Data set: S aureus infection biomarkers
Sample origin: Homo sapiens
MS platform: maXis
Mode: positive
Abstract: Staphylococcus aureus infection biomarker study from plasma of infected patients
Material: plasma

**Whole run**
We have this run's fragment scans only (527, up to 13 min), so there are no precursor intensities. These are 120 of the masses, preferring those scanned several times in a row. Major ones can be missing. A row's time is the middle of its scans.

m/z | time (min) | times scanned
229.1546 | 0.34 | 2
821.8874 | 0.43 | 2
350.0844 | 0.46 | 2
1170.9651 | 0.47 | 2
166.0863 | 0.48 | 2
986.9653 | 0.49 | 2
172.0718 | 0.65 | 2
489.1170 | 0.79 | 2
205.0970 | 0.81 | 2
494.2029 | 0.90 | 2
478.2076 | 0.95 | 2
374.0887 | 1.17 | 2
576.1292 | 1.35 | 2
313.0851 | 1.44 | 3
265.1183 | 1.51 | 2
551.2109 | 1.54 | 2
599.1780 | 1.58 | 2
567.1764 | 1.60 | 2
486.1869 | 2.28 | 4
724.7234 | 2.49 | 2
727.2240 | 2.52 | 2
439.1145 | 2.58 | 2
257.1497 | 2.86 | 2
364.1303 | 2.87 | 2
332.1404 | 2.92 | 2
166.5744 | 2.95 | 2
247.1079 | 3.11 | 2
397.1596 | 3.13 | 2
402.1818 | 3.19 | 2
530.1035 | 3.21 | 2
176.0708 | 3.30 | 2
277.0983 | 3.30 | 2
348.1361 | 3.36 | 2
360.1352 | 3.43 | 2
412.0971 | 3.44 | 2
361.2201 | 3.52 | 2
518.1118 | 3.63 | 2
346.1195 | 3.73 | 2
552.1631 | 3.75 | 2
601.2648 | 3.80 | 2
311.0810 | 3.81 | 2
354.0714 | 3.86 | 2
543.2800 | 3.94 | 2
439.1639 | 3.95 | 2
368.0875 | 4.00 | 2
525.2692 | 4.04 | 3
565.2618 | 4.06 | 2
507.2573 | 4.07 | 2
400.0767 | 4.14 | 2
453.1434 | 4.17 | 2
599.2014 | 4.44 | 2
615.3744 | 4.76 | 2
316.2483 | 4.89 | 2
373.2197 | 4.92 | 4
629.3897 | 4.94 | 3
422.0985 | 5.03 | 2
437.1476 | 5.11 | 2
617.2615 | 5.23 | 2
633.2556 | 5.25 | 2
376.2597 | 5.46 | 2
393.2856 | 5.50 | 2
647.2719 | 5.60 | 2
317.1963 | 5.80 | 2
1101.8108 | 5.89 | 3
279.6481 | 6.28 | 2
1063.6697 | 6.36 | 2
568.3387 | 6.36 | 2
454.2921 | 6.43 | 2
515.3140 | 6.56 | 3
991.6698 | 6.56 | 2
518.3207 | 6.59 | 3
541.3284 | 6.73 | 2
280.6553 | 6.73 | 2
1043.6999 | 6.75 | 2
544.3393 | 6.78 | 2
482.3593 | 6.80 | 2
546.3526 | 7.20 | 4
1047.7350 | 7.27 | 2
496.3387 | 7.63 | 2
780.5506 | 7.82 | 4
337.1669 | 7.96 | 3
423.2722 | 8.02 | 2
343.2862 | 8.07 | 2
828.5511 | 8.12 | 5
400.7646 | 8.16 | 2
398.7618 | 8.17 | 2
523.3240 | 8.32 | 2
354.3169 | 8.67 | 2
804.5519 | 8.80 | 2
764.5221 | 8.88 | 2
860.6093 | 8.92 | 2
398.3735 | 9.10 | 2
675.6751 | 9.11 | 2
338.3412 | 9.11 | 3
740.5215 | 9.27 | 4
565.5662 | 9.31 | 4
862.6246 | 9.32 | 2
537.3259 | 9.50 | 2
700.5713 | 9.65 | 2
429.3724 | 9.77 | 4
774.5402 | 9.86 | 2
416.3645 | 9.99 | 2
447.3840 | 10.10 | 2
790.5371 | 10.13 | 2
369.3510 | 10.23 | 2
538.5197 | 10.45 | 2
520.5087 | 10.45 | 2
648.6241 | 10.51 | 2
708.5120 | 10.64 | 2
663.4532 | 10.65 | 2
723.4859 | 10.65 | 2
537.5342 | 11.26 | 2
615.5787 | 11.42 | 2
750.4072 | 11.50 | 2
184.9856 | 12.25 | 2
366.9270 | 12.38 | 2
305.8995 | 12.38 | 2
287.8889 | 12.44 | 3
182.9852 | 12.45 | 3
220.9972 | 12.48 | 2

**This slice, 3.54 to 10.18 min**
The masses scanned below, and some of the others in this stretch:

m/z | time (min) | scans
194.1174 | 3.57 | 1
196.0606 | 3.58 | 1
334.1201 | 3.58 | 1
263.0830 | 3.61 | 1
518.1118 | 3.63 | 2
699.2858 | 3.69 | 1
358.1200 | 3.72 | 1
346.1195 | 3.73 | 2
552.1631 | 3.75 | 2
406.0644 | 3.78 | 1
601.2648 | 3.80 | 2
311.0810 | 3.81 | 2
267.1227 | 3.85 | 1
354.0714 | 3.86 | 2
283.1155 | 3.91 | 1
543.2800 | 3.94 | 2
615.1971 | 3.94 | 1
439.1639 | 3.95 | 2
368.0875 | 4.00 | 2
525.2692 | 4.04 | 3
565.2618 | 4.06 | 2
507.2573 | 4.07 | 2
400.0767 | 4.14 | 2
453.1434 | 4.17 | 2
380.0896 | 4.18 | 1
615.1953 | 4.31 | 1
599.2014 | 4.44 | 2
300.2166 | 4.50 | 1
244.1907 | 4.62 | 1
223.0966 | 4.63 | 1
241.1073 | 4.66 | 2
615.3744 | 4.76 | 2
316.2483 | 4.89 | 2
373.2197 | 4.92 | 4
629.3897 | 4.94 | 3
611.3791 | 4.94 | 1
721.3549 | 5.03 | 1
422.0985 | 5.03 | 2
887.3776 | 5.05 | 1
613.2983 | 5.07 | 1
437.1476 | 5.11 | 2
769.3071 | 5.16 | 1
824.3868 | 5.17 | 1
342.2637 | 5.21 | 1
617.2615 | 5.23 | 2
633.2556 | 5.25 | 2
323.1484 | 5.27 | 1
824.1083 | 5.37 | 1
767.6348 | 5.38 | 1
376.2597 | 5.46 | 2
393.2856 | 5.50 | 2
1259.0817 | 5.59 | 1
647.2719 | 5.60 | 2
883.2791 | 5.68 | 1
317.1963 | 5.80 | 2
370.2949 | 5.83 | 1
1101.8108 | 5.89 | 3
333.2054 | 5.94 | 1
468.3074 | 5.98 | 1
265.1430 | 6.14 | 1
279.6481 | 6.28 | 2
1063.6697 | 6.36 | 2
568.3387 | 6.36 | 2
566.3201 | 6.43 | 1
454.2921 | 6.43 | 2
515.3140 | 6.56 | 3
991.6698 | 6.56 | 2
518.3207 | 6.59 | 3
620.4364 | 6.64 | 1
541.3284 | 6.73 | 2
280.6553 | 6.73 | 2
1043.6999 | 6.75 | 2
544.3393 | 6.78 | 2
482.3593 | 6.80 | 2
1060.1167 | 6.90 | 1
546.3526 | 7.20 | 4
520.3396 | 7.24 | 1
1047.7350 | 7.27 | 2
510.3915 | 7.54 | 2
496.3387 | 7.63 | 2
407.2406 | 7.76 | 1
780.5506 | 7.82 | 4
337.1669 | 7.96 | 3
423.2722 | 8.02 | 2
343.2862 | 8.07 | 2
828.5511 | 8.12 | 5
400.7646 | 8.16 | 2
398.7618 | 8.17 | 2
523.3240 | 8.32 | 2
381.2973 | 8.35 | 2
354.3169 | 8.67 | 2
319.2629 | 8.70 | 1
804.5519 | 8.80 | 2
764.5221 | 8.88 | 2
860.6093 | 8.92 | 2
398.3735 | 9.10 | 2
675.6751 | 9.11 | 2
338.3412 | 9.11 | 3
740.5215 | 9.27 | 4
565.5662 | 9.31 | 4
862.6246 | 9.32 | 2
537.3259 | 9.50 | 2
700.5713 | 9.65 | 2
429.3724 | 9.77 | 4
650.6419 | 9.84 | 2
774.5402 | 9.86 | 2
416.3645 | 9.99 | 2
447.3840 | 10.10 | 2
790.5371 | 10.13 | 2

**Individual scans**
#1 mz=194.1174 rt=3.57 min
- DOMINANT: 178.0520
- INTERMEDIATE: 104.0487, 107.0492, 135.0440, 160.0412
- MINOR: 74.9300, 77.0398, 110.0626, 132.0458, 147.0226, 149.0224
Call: Ion C11H16NO2+, likely [M+H]+ of C11H15NO2; structure open. Much of the strong signal is not assigned to this ion.

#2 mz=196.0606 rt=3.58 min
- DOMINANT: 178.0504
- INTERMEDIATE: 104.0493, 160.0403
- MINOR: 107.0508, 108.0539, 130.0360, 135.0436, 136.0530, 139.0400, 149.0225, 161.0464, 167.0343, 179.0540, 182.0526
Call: Ion C9H10NO4+, likely [M+H]+ of C9H9NO4; structure open.
Peak formulas, by exact mass:
- 104.0493 C7H6N+ (loss of C2H4O4)
- 135.0436 C8H7O2+ (loss of CH3NO2)
- 139.0400 C7H7O3+ (loss of C2H3NO)
- 149.0225 C8H5O3+ (loss of CH5NO)
- 160.0403 C9H6NO2+ (loss of 2 H2O)
- 167.0343 C8H7O4+ (loss of CH3N)
- 178.0504 C9H8NO3+ (loss of H2O)
Possible structures for C9H9NO4 [M+H]+ (probability):
- 2-hydroxy-3H-isoquinoline-1,3,4-triol, OC1=c2ccccc2=C(O)N(O)C1O (0.06)
- 4,7,8-trihydroxy-3,4-dihydro-2H-isoquinolin-1-one, O=C1NCC(O)c2ccc(O)c(O)c21 (0.04)
- other (0.90)

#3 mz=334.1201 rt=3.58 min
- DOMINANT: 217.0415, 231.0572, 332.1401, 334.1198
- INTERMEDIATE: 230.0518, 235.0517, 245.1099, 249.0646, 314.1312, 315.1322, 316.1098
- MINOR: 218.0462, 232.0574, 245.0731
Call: Ion C16H17FN3O4+, likely [M+H]+ of C16H16FN3O4; structure open. A better scan would help confirm this.
Peak formulas, by exact mass:
- 217.0415 C11H6FN2O2+
- 231.0572 C12H8FN2O2+
- 245.0731 C13H10FN2O2+ (loss of C3H7NO2)
- 245.1099 C14H14FN2O+ (loss of C2H3NO3)
- 316.1098 C16H15FN3O3+ (loss of H2O)
- 334.1198 C16H17FN3O4+ (precursor)
Possible structures for C16H16FN3O4 [M+H]+ (probability):
- CCn1cc(C(=O)O)c(=O)c2cc(F)c(N3CCNC(=O)C3)cc21 (0.21)
- O=CNCCNc1cc2c(cc1F)c(=O)c(C(=O)O)cn2C1CC1 (in silico) (0.08)
- other (0.71)

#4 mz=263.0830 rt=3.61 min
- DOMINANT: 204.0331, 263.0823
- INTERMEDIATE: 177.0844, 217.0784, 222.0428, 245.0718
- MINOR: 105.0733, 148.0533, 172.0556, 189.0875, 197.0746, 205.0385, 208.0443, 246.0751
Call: Ion C13H12FN2O3+, likely [M+H]+ of C13H11FN2O3; structure open. Likely class: Quinolines and derivatives.
Peak formulas, by exact mass:
- 172.0556 C11H7FN+ (loss of C2H5NO3)
- 204.0331 C10H5FN2O2+•
- 217.0784 C12H10FN2O+ (loss of CH2O2)
- 222.0428 C10H7FN2O3+•
- 245.0718 C13H10FN2O2+ (loss of H2O)
- 263.0823 C13H12FN2O3+ (precursor)
Possible structures for C13H11FN2O3 [M+H]+ (probability):
- Nc1cc2c(cc1F)c(=O)c(C(=O)O)cn2C1CC1 (0.38)
- other (0.62)

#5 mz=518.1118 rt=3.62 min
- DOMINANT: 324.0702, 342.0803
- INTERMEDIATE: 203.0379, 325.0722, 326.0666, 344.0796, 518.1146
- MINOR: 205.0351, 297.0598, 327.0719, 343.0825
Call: Tentatively 1-hydroxymidazolam beta-glucuronide, O=C(O)C1OC(OCc2ncc3n2-c2ccc(Cl)cc2C(c2ccccc2F)=NC3)C(O)C(O)C1O or a related isomer (C24H21ClFN3O7, [M+H]+). Likely class: Benzodiazepines.
Peak formulas, by exact mass:
- 205.0351 C7H9O7+
- 297.0598 C17H11ClFN2+
- 324.0702 C18H12ClFN3+
- 342.0803 C18H14ClFN3O+
- 518.1146 C24H22ClFN3O7+ (precursor)

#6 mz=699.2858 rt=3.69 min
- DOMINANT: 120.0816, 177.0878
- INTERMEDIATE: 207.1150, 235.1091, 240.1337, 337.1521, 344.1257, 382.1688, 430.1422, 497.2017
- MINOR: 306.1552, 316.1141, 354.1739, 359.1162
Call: Fragments with one fitting formula: 120.0816 C8H10N+. Possible markers: 120.0816 (phenylalanine immonium).

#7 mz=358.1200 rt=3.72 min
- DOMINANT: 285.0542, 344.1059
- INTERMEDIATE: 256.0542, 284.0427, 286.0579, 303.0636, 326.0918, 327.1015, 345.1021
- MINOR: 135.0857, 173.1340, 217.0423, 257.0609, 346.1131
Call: Tentative formulas, best first: C16H19F3N3OS+ 0.40.

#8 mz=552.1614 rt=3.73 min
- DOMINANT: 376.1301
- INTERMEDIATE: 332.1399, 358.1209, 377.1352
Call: Ion formula probably C24H27FN3O11+.
Peak formulas, by exact mass:
- 358.1209 C18H17FN3O4+
- 376.1301 C18H19FN3O5+

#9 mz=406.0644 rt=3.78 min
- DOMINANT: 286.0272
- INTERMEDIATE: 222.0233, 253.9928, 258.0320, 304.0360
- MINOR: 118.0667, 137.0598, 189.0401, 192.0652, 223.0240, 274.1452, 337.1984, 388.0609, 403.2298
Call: Tentatively Pantoprazole, COc1ccnc(CS(=O)c2nc3cc(OC(F)F)ccc3[nH]2)c1OC (C16H15F2N3O4S, [M+Na]+). This ion alone may not settle the call.
Peak formulas, by exact mass:
- 118.0667 C5H9FNO+
- 137.0598 C8H9O2+
- 223.0240 C8H9F2O3S+
- 253.9928 C10H5FNO4S+

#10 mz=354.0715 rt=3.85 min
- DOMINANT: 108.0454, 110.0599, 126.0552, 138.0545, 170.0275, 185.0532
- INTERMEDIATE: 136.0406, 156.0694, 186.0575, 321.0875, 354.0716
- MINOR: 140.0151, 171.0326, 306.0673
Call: Level 3: C15H13F2N3O3S | [M+H]+ | 4'-O-Demethyl pantoprazole sulfide or isomer | COc1c(CSc2nc3ccc(OC(F)F)cc3[nH]2)[nH]ccc1=O.
Peak formulas, by exact mass:
- 110.0599 C6H8NO+
- 126.0552 C6H8NO2+
- 136.0406 C4H7FNO3+
- 138.0545 C7H8NO2+
- 185.0532 C8H7F2N2O+
- 306.0673 C14H10F2N3O3+ (loss of CH4S)
- 354.0716 C15H14F2N3O3S+ (precursor)

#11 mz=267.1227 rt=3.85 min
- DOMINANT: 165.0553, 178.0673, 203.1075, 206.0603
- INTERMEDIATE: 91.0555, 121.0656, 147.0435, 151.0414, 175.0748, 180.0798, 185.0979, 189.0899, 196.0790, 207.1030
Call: Ion formula probably C14H19O5+.

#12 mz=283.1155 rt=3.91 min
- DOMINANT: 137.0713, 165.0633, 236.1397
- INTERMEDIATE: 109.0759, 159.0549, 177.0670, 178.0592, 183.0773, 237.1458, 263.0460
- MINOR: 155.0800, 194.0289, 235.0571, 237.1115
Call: Ion formula probably C12H20NaO6+. This ion alone may not settle the call. Much of the strong signal is not assigned to this ion.

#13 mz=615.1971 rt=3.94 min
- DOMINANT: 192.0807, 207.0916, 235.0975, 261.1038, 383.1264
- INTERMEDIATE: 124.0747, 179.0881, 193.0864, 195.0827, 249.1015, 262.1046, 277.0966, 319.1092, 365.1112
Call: Ion C28H32ClN6O8+, likely [M+H]+ of C28H31ClN6O8; structure open.
Peak formulas, by exact mass:
- 124.0747 C5H8N4+•
- 192.0807 C14H10N+
- 207.0916 C14H11N2+

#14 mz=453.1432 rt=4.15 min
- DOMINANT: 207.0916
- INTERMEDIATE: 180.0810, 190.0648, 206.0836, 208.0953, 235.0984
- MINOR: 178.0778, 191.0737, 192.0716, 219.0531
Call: Composition C22H22ClN6O3+; not identified further.
Peak formulas, by exact mass:
- 180.0810 C13H10N+
- 190.0648 C14H8N+
- 206.0836 C14H10N2+•
- 207.0916 C14H11N2+
- 219.0531 C8H12ClN2O3+
- 235.0984 C14H11N4+

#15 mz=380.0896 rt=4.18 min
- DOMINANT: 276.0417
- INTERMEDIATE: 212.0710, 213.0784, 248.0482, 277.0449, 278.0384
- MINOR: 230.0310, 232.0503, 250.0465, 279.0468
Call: Ion C18H19ClNO6+, likely [M+H]+ of C18H18ClNO6; structure open. Likely class: Benzene and substituted derivatives.
Peak formulas, by exact mass:
- 212.0710 C13H10NO2+
- 213.0784 C13H11NO2+•
- 248.0482 C13H11ClNO2+
- 250.0465 C9H13ClNO5+
- 276.0417 C14H11ClNO3+
- 278.0384 C17H9ClNO+
Possible structures for C18H18ClNO6 [M+H]+ (probability):
- CCOC(=O)c1c(COCC(=O)O)nc(C)c(O)c1-c1ccccc1Cl (in silico) (0.15)
- other (0.85)

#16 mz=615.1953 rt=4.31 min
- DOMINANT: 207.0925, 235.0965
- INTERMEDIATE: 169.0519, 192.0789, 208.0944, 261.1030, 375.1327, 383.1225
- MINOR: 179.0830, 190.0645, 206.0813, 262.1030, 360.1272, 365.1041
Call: Ion C28H32ClN6O8+, likely [M+H]+ of C28H31ClN6O8; structure open.
Peak formulas, by exact mass:
- 179.0830 C8H16ClO2+
- 190.0645 C14H8N+
- 192.0789 C8H15ClNO2+
- 262.1030 C9H16N3O6+

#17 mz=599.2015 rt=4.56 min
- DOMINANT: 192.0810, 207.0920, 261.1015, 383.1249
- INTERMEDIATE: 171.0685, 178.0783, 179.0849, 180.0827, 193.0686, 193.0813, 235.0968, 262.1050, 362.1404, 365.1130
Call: Ion C28H32ClN6O7+, likely [M+H]+ of C28H31ClN6O7; structure open. Likely class: Benzene and substituted derivatives.
Peak formulas, by exact mass:
- 171.0685 C8H12ClN2+
- 178.0783 C14H10+•
- 179.0849 C14H11+
- 192.0810 C14H10N+
- 207.0920 C14H11N2+
Possible structures for C28H31ClN6O7 [M+H]+ (probability):
- losartan n2-glucuronide, CCCCc1nc(Cl)c(CO)n1Cc1ccc(-c2ccccc2-c2nnn(C3OC(C(=O)O)C(O)C(O)C3O)n2)cc1 (0.41)
- CCCCc1nc(Cl)c(CO)n1Cc1ccc(-c2ccccc2-c2nnnn2C2OC(C(=O)O)C(O)C(O)C2O)cc1 (0.27)
- CCCCc1nc(Cl)c(COC2OC(C(=O)O)C(O)C(O)C2O)n1Cc1ccc(-c2ccccc2-c2nn[nH]n2)cc1 (0.03)
- other (0.29)

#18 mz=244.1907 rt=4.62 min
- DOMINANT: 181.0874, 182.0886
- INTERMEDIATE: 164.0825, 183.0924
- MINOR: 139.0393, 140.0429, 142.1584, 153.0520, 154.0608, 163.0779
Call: No annotation.

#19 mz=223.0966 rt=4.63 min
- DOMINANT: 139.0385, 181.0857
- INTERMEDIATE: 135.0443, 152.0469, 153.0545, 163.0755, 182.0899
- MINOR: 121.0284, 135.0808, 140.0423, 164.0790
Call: Composition C12H15O4+; not identified further. Likely class: Fatty Acyls.
Peak formulas, by exact mass:
- 121.0284 C7H5O2+
- 135.0443 C8H7O2+ (loss of C4H8O2)
- 135.0808 C9H11O+ (loss of C3H4O3)
- 139.0385 C7H7O3+ (loss of C5H8O)
- 152.0469 C8H8O3+•
- 153.0545 C8H9O3+ (loss of C4H6O)
- 163.0755 C10H11O2+ (loss of C2H4O2)
- 181.0857 C10H13O3+ (loss of C2H2O)

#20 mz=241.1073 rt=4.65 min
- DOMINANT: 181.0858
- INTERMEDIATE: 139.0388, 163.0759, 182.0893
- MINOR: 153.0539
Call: Tentatively CMPF, CCCc1oc(CCC(=O)O)c(C(=O)O)c1C (C12H16O5, [M+H]+). Likely class: Fatty Acyls.
Peak formulas, by exact mass:
- 139.0388 C7H7O3+
- 153.0539 C8H9O3+ (loss of C4H8O2)
- 163.0759 C10H11O2+ (loss of C2H6O3)
- 181.0858 C10H13O3+ (loss of C2H4O2)
Possible structures for C12H16O5 [M+H]+ (probability):
- CMPF, CCCc1oc(CCC(=O)O)c(C(=O)O)c1C (0.68)
- 3-methyl-5-carboxypropyl-2-furanpropanoic acid, Cc1cc(CCCC(=O)O)oc1CCC(=O)O (0.04)
- other (0.28)

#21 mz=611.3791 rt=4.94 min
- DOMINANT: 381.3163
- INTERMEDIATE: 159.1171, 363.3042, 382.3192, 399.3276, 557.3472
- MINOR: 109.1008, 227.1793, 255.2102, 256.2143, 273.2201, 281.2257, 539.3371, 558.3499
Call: Composition C33H55O10+; not identified further. Likely class: Steroids and steroid derivatives.
Peak formulas, by exact mass:
- 109.1008 C8H13+
- 159.1171 C12H15+
- 227.1793 C17H23+
- 255.2102 C19H27+
- 273.2201 C19H29O+
- 281.2257 C21H29+
- 381.3163 C27H41O+
- 399.3276 C27H43O2+
- 539.3371 C33H47O6+
- 557.3472 C33H49O7+ (loss of 3 H2O)

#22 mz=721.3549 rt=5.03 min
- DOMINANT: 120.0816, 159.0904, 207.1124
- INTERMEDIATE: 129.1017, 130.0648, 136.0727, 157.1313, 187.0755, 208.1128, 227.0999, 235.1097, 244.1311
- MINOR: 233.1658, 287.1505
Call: Fragments with one fitting formula: 130.0648 C9H8N+, 120.0816 C8H10N+. Possible markers: 130.0648 (indole methylene), 120.0816 (phenylalanine immonium).

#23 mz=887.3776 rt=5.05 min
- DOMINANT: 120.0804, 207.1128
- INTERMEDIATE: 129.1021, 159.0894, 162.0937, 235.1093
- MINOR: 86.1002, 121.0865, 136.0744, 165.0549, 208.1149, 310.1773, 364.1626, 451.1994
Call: Fragments with one fitting formula: 120.0804 C8H10N+. Possible markers: 120.0804 (phenylalanine immonium).

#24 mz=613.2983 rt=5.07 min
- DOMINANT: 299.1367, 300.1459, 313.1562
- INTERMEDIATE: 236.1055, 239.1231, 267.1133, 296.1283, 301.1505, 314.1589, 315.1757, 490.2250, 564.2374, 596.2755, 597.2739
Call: Ion C35H41N4O6+, likely [M+H]+ of C35H40N4O6; structure open. Likely class: Tetrapyrroles and derivatives.
Peak formulas, by exact mass:
- 239.1231 C8H19N2O6+
- 267.1133 C16H15N2O2+
- 296.1283 C18H18NO3+
- 300.1459 C14H22NO6+
- 313.1562 C18H21N2O3+
- 315.1757 C23H23O+
- 596.2755 C35H38N3O6+ (loss of NH3)
- 597.2739 C34H37N4O6+ (loss of CH4)
Possible structures for C35H40N4O6 [M+H]+ (probability):
- C=CC1=C(C)C(=Cc2[nH]c(CC3N=C(C=C4NC(=O)C(C)=C4C=C)C(C)=C3CCC(=O)OC)c(CCC(=O)OC)c2C)NC1=O (in silico) (0.13)
- other (0.87)

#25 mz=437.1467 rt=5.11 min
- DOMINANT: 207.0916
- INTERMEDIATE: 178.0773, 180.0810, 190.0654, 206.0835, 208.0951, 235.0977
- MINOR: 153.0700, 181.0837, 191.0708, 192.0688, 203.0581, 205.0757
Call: Losartan carboxylic acid, C22H21ClN6O2, [M+H]+, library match (level 2). SMILES CCCCc1nc(Cl)c(C(=O)O)n1Cc1ccc(-c2ccccc2-c2nn[nH]n2)cc1. Belongs to Benzenoids > Benzene and substituted derivatives.
Peak formulas, by exact mass:
- 153.0700 C12H9+
- 178.0773 C14H10+•
- 180.0810 C13H10N+
- 190.0654 C14H8N+
- 203.0581 C8H12ClN2O2+ (piece *n1c(CCCC)nc(Cl)c1C(=O)O)
- 205.0757 C14H9N2+
- 206.0835 C14H10N2+•
- 207.0916 C14H11N2+
- 235.0977 C14H11N4+ (piece *Cc1ccc(-c2ccccc2-c2nn[nH]n2)cc1)

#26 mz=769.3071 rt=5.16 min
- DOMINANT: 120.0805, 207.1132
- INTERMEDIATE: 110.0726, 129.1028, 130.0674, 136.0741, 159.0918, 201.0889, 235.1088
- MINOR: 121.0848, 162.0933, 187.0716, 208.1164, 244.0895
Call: Fragments with one fitting formula: 159.0918 C10H11N2+, 129.1028 C6H13N2O+, 120.0805 C8H10N+. Possible markers: 159.0918 (tryptophan immonium), 120.0805 (phenylalanine immonium).

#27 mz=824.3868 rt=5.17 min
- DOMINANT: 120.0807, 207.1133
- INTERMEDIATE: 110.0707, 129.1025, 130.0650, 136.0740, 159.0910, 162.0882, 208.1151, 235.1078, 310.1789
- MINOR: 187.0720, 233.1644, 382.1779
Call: Fragments with one fitting formula: 159.0910 C10H11N2+, 130.0650 C9H8N+, 129.1025 C6H13N2O+, 120.0807 C8H10N+, 110.0707 C5H8N3+. Possible markers: 159.0910 (tryptophan immonium), 120.0807 (phenylalanine immonium), 110.0707 (histidine immonium).

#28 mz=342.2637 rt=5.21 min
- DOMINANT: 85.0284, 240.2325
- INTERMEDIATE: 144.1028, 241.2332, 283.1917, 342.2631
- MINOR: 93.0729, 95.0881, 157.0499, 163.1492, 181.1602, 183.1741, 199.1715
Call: Lipid: CAR 12:1 (C19H35NO4, [M+H]+).
Peak formulas, by exact mass:
- 85.0284 C4H5O2+
- 144.1028 C7H14NO2+
- 157.0499 C7H9O4+
- 163.1492 C12H19+
- 183.1741 C12H23O+
- 240.2325 C15H30NO+
- 283.1917 C16H27O4+ (loss of C3H9N)
- 342.2631 C19H36NO4+ (precursor)

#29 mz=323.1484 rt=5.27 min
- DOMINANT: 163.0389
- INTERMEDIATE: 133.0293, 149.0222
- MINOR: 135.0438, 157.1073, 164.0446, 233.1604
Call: Ion C17H23O6+, likely [M+H]+ of C17H22O6; structure open. Likely class: Benzene and substituted derivatives.
Peak formulas, by exact mass:
- 133.0293 C8H5O2+
- 135.0438 C8H7O2+
- 163.0389 C9H7O3+

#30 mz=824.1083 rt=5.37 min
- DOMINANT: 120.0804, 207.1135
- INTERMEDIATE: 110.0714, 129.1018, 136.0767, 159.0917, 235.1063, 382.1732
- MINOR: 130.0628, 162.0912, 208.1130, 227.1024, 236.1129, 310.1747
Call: Fragments with one fitting formula: 159.0917 C10H11N2+, 120.0804 C8H10N+. Possible markers: 159.0917 (tryptophan immonium), 120.0804 (phenylalanine immonium).

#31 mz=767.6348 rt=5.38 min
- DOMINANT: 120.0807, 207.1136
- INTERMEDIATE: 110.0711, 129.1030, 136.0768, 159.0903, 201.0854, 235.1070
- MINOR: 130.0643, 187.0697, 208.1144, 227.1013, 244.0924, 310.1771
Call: Fragments with one fitting formula: 130.0643 C9H8N+, 129.1030 C6H13N2O+, 120.0807 C8H10N+, 110.0711 C5H8N3+. Possible markers: 120.0807 (phenylalanine immonium).

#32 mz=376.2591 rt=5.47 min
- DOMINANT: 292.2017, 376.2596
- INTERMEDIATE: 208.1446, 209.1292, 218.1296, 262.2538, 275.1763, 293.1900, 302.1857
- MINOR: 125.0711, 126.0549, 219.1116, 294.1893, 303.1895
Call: Composition C21H34N3O3+; not identified further. Likely class: Benzene and substituted derivatives.
Peak formulas, by exact mass:
- 125.0711 C6H9N2O+
- 126.0549 C6H8NO2+
- 208.1446 C11H18N3O+
- 209.1292 C11H17N2O2+
- 218.1296 C12H16N3O+
- 262.2538 C18H32N+
- 275.1763 C16H23N2O2+
- 292.2017 C16H26N3O2+ (loss of C5H8O)
- 302.1857 C17H24N3O2+ (loss of C4H10O)
- 376.2596 C21H34N3O3+ (precursor)

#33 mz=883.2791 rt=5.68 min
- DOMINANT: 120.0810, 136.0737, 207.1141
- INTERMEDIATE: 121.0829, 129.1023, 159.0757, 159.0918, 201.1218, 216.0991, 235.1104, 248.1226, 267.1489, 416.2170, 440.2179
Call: Fragments with one fitting formula: 159.0918 C10H11N2+, 159.0757 C6H11N2O3+, 120.0810 C8H10N+. Possible markers: 120.0810 (phenylalanine immonium).

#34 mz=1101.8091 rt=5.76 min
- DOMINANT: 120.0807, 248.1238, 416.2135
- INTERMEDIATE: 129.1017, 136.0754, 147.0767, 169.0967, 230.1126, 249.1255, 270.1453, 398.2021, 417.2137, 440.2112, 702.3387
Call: Fragments with one fitting formula: 147.0767 C5H11N2O3+, 120.0807 C8H10N+. Possible markers: 120.0807 (phenylalanine immonium).

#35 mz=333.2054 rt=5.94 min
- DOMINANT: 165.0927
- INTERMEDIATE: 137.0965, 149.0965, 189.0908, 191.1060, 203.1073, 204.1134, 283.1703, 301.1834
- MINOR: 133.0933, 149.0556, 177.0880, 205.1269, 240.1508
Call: Ion C20H29O4+, likely [M+H]+ of C20H28O4; structure open.

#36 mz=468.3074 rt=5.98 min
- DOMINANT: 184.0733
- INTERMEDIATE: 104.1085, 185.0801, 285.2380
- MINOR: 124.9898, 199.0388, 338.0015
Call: LPC 14:0, C22H46NO7P, [M+H]+; lysophosphatidylcholine by its class-specific fragments.
Peak formulas, by exact mass:
- 184.0733 C5H15NO4P+
- 185.0801 C9H13O4+

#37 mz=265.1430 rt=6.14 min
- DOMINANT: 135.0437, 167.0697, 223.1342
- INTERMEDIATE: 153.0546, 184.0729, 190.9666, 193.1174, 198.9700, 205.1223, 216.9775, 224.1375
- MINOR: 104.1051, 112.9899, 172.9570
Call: Composition C15H21O4+; not identified further.
Peak formulas, by exact mass:
- 135.0437 C8H7O2+
- 153.0546 C8H9O3+
- 167.0697 C9H11O3+ (loss of C6H10O)
- 205.1223 C13H17O2+ (loss of C2H4O2)
- 223.1342 C13H19O3+ (loss of C2H2O)

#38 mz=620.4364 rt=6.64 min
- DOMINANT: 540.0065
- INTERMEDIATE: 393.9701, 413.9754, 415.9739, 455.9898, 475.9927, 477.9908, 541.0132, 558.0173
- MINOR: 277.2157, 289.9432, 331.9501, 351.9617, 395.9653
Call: Ion formula probably C32H62NO10+. This spectrum alone may not be enough to confirm it. Much of the strong signal is not assigned to this ion.

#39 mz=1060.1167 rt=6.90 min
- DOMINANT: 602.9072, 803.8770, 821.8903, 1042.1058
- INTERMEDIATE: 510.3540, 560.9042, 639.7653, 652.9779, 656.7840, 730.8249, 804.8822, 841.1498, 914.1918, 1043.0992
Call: Neutral losses: H2O to 1042.1058.

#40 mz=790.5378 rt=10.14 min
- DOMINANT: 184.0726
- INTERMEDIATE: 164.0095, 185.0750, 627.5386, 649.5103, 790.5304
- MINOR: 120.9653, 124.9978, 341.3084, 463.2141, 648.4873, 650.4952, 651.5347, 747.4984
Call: Ion formula probably C45H77NO8P+. Likely class: Glycerophospholipids.
Peak formulas, by exact mass:
- 184.0726 C5H15NO4P+
- 651.5347 C43H71O4+
- 747.4984 C43H72O8P+ (loss of C2H5N)
- 790.5304 C45H77NO8P+ (precursor)

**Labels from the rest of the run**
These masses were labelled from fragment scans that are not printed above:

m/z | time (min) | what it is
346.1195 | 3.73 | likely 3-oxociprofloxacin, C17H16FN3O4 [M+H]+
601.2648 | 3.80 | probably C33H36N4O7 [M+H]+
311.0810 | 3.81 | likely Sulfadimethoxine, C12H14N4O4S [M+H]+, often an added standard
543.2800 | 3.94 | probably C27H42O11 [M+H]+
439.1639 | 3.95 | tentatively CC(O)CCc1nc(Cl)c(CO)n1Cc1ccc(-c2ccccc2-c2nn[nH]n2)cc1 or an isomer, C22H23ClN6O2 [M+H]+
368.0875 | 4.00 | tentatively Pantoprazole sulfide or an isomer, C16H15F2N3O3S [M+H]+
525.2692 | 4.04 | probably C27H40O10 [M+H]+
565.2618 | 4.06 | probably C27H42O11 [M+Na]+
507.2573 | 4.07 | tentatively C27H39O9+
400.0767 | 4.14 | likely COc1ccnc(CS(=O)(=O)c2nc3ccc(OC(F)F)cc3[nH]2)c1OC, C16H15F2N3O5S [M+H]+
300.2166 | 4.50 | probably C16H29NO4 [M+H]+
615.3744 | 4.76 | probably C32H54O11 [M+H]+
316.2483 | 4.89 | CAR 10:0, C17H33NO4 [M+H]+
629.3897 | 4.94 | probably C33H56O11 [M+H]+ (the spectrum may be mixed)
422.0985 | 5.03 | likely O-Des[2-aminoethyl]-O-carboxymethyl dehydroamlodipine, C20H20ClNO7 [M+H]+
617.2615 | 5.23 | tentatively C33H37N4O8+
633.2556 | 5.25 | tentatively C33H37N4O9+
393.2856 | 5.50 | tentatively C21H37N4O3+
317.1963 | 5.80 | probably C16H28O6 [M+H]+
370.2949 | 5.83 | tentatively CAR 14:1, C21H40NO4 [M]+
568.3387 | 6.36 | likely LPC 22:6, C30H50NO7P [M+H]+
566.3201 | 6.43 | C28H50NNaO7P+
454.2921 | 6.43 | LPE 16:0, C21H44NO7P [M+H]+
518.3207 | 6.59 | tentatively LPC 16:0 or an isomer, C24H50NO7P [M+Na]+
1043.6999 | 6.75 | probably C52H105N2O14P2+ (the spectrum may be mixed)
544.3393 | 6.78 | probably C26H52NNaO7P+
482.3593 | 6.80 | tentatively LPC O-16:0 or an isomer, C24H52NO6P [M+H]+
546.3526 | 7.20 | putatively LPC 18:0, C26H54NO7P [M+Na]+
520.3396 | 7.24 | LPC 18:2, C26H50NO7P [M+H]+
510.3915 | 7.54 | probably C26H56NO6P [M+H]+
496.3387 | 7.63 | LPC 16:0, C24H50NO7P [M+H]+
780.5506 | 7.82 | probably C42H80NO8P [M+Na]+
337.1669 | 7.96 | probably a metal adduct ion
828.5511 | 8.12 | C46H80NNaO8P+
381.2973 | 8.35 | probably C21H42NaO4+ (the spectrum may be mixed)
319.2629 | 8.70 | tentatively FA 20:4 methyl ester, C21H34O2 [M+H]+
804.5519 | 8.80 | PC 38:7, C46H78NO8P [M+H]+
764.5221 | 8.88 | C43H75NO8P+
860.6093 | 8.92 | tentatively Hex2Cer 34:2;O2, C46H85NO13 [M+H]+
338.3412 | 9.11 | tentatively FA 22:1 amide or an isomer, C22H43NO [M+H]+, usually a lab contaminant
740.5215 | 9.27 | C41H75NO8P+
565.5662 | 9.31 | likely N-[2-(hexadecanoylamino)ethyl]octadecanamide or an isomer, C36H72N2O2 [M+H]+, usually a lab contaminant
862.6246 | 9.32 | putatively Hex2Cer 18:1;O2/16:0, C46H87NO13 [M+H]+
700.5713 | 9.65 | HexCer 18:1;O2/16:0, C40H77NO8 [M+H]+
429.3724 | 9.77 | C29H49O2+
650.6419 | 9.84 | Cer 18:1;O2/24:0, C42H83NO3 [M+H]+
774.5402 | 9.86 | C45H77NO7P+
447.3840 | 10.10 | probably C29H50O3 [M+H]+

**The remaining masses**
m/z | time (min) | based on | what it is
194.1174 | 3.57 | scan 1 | probably C11H15NO2 [M+H]+ (the spectrum may be mixed)
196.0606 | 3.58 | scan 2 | probably C9H9NO4 [M+H]+
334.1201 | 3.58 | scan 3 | probably C16H16FN3O4 [M+H]+
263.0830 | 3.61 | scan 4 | probably C13H11FN2O3 [M+H]+
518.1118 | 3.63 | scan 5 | tentatively 1-hydroxymidazolam beta-glucuronide or an isomer, C24H21ClFN3O7 [M+H]+
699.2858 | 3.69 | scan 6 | no label
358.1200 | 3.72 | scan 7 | no label
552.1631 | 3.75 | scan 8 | tentatively C24H27FN3O11+
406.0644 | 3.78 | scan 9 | tentatively Pantoprazole, C16H15F2N3O4S [M+Na]+
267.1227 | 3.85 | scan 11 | tentatively C14H19O5+
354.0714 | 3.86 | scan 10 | tentatively 4'-O-Demethyl pantoprazole sulfide or an isomer, C15H13F2N3O3S [M+H]+
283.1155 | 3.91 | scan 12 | tentatively C12H20NaO6+ (the spectrum may be mixed)
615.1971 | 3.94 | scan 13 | probably C28H31ClN6O8 [M+H]+
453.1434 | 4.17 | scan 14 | C22H22ClN6O3+
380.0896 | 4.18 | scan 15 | probably C18H18ClNO6 [M+H]+
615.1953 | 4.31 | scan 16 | probably C28H31ClN6O8 [M+H]+
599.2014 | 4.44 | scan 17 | probably C28H31ClN6O7 [M+H]+
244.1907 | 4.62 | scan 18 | no label
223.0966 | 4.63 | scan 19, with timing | probably [M+H-H2O]+ of the molecule that gives 241.1073 (tentatively CMPF)
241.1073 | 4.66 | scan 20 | tentatively CMPF, C12H16O5 [M+H]+
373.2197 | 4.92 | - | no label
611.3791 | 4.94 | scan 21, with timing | probably [M+H-H2O]+ of the molecule that gives 629.3897 (C33H56O11)
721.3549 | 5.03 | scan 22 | no label
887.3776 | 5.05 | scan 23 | no label
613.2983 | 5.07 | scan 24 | probably C35H40N4O6 [M+H]+
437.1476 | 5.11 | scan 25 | putatively Losartan carboxylic acid, C22H21ClN6O2 [M+H]+
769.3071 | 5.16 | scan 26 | no label
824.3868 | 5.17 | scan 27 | no label
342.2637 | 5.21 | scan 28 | CAR 12:1, C19H35NO4 [M+H]+
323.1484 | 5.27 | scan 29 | probably C17H22O6 [M+H]+
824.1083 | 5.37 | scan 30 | no label
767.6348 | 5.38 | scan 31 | no label
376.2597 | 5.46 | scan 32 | C21H34N3O3+
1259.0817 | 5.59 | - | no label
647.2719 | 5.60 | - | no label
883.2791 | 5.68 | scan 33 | no label
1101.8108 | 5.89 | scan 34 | no label
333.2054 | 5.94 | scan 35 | probably C20H28O4 [M+H]+
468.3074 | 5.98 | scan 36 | LPC 14:0, C22H46NO7P [M+H]+
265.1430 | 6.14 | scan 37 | C15H21O4+
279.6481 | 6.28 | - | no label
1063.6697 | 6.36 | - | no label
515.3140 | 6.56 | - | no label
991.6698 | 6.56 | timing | probably [2M+H]+ of the molecule that gives 518.3207 (tentatively LPC 16:0 or an isomer)
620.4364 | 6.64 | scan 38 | tentatively C32H62NO10+ (the spectrum may be mixed)
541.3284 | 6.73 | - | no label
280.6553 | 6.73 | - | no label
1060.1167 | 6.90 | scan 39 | no label
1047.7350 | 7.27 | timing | probably [2M+H]+ of the molecule that gives 546.3526 (putatively LPC 18:0)
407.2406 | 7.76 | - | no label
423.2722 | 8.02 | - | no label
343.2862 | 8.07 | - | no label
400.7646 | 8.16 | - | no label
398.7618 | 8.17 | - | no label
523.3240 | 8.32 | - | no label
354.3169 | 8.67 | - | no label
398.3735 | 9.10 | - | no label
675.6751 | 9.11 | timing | probably [2M+H]+ of the molecule that gives 338.3412 (tentatively FA 22:1 amide or an isomer), usually a lab contaminant
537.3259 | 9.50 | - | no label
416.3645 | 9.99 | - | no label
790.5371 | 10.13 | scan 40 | tentatively C45H77NO8P+

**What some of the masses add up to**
- At 4.66 min, 2 masses probably come from one molecule, tentatively CMPF (C12H16O5): 241.1073 [M+H]+ and 223.0966 [M+H-H2O]+.
- At 4.94 min, 2 masses probably come from one molecule, C33H56O11: 629.3897 [M+H]+ and 611.3791 [M+H-H2O]+.
- At 6.59 min, 2 masses probably come from one molecule, tentatively LPC 16:0 or an isomer (C24H50NO7P): 518.3207 [M+Na]+ and 991.6698 [2M+H]+.
- At 7.20 min, 2 masses probably come from one molecule, putatively LPC 18:0 (C26H54NO7P): 546.3526 [M+Na]+ and 1047.7350 [2M+H]+.
- At 9.11 min, 2 masses probably come from one molecule, tentatively FA 22:1 amide or an isomer (C22H43NO), usually a lab contaminant: 338.3412 [M+H]+ and 675.6751 [2M+H]+.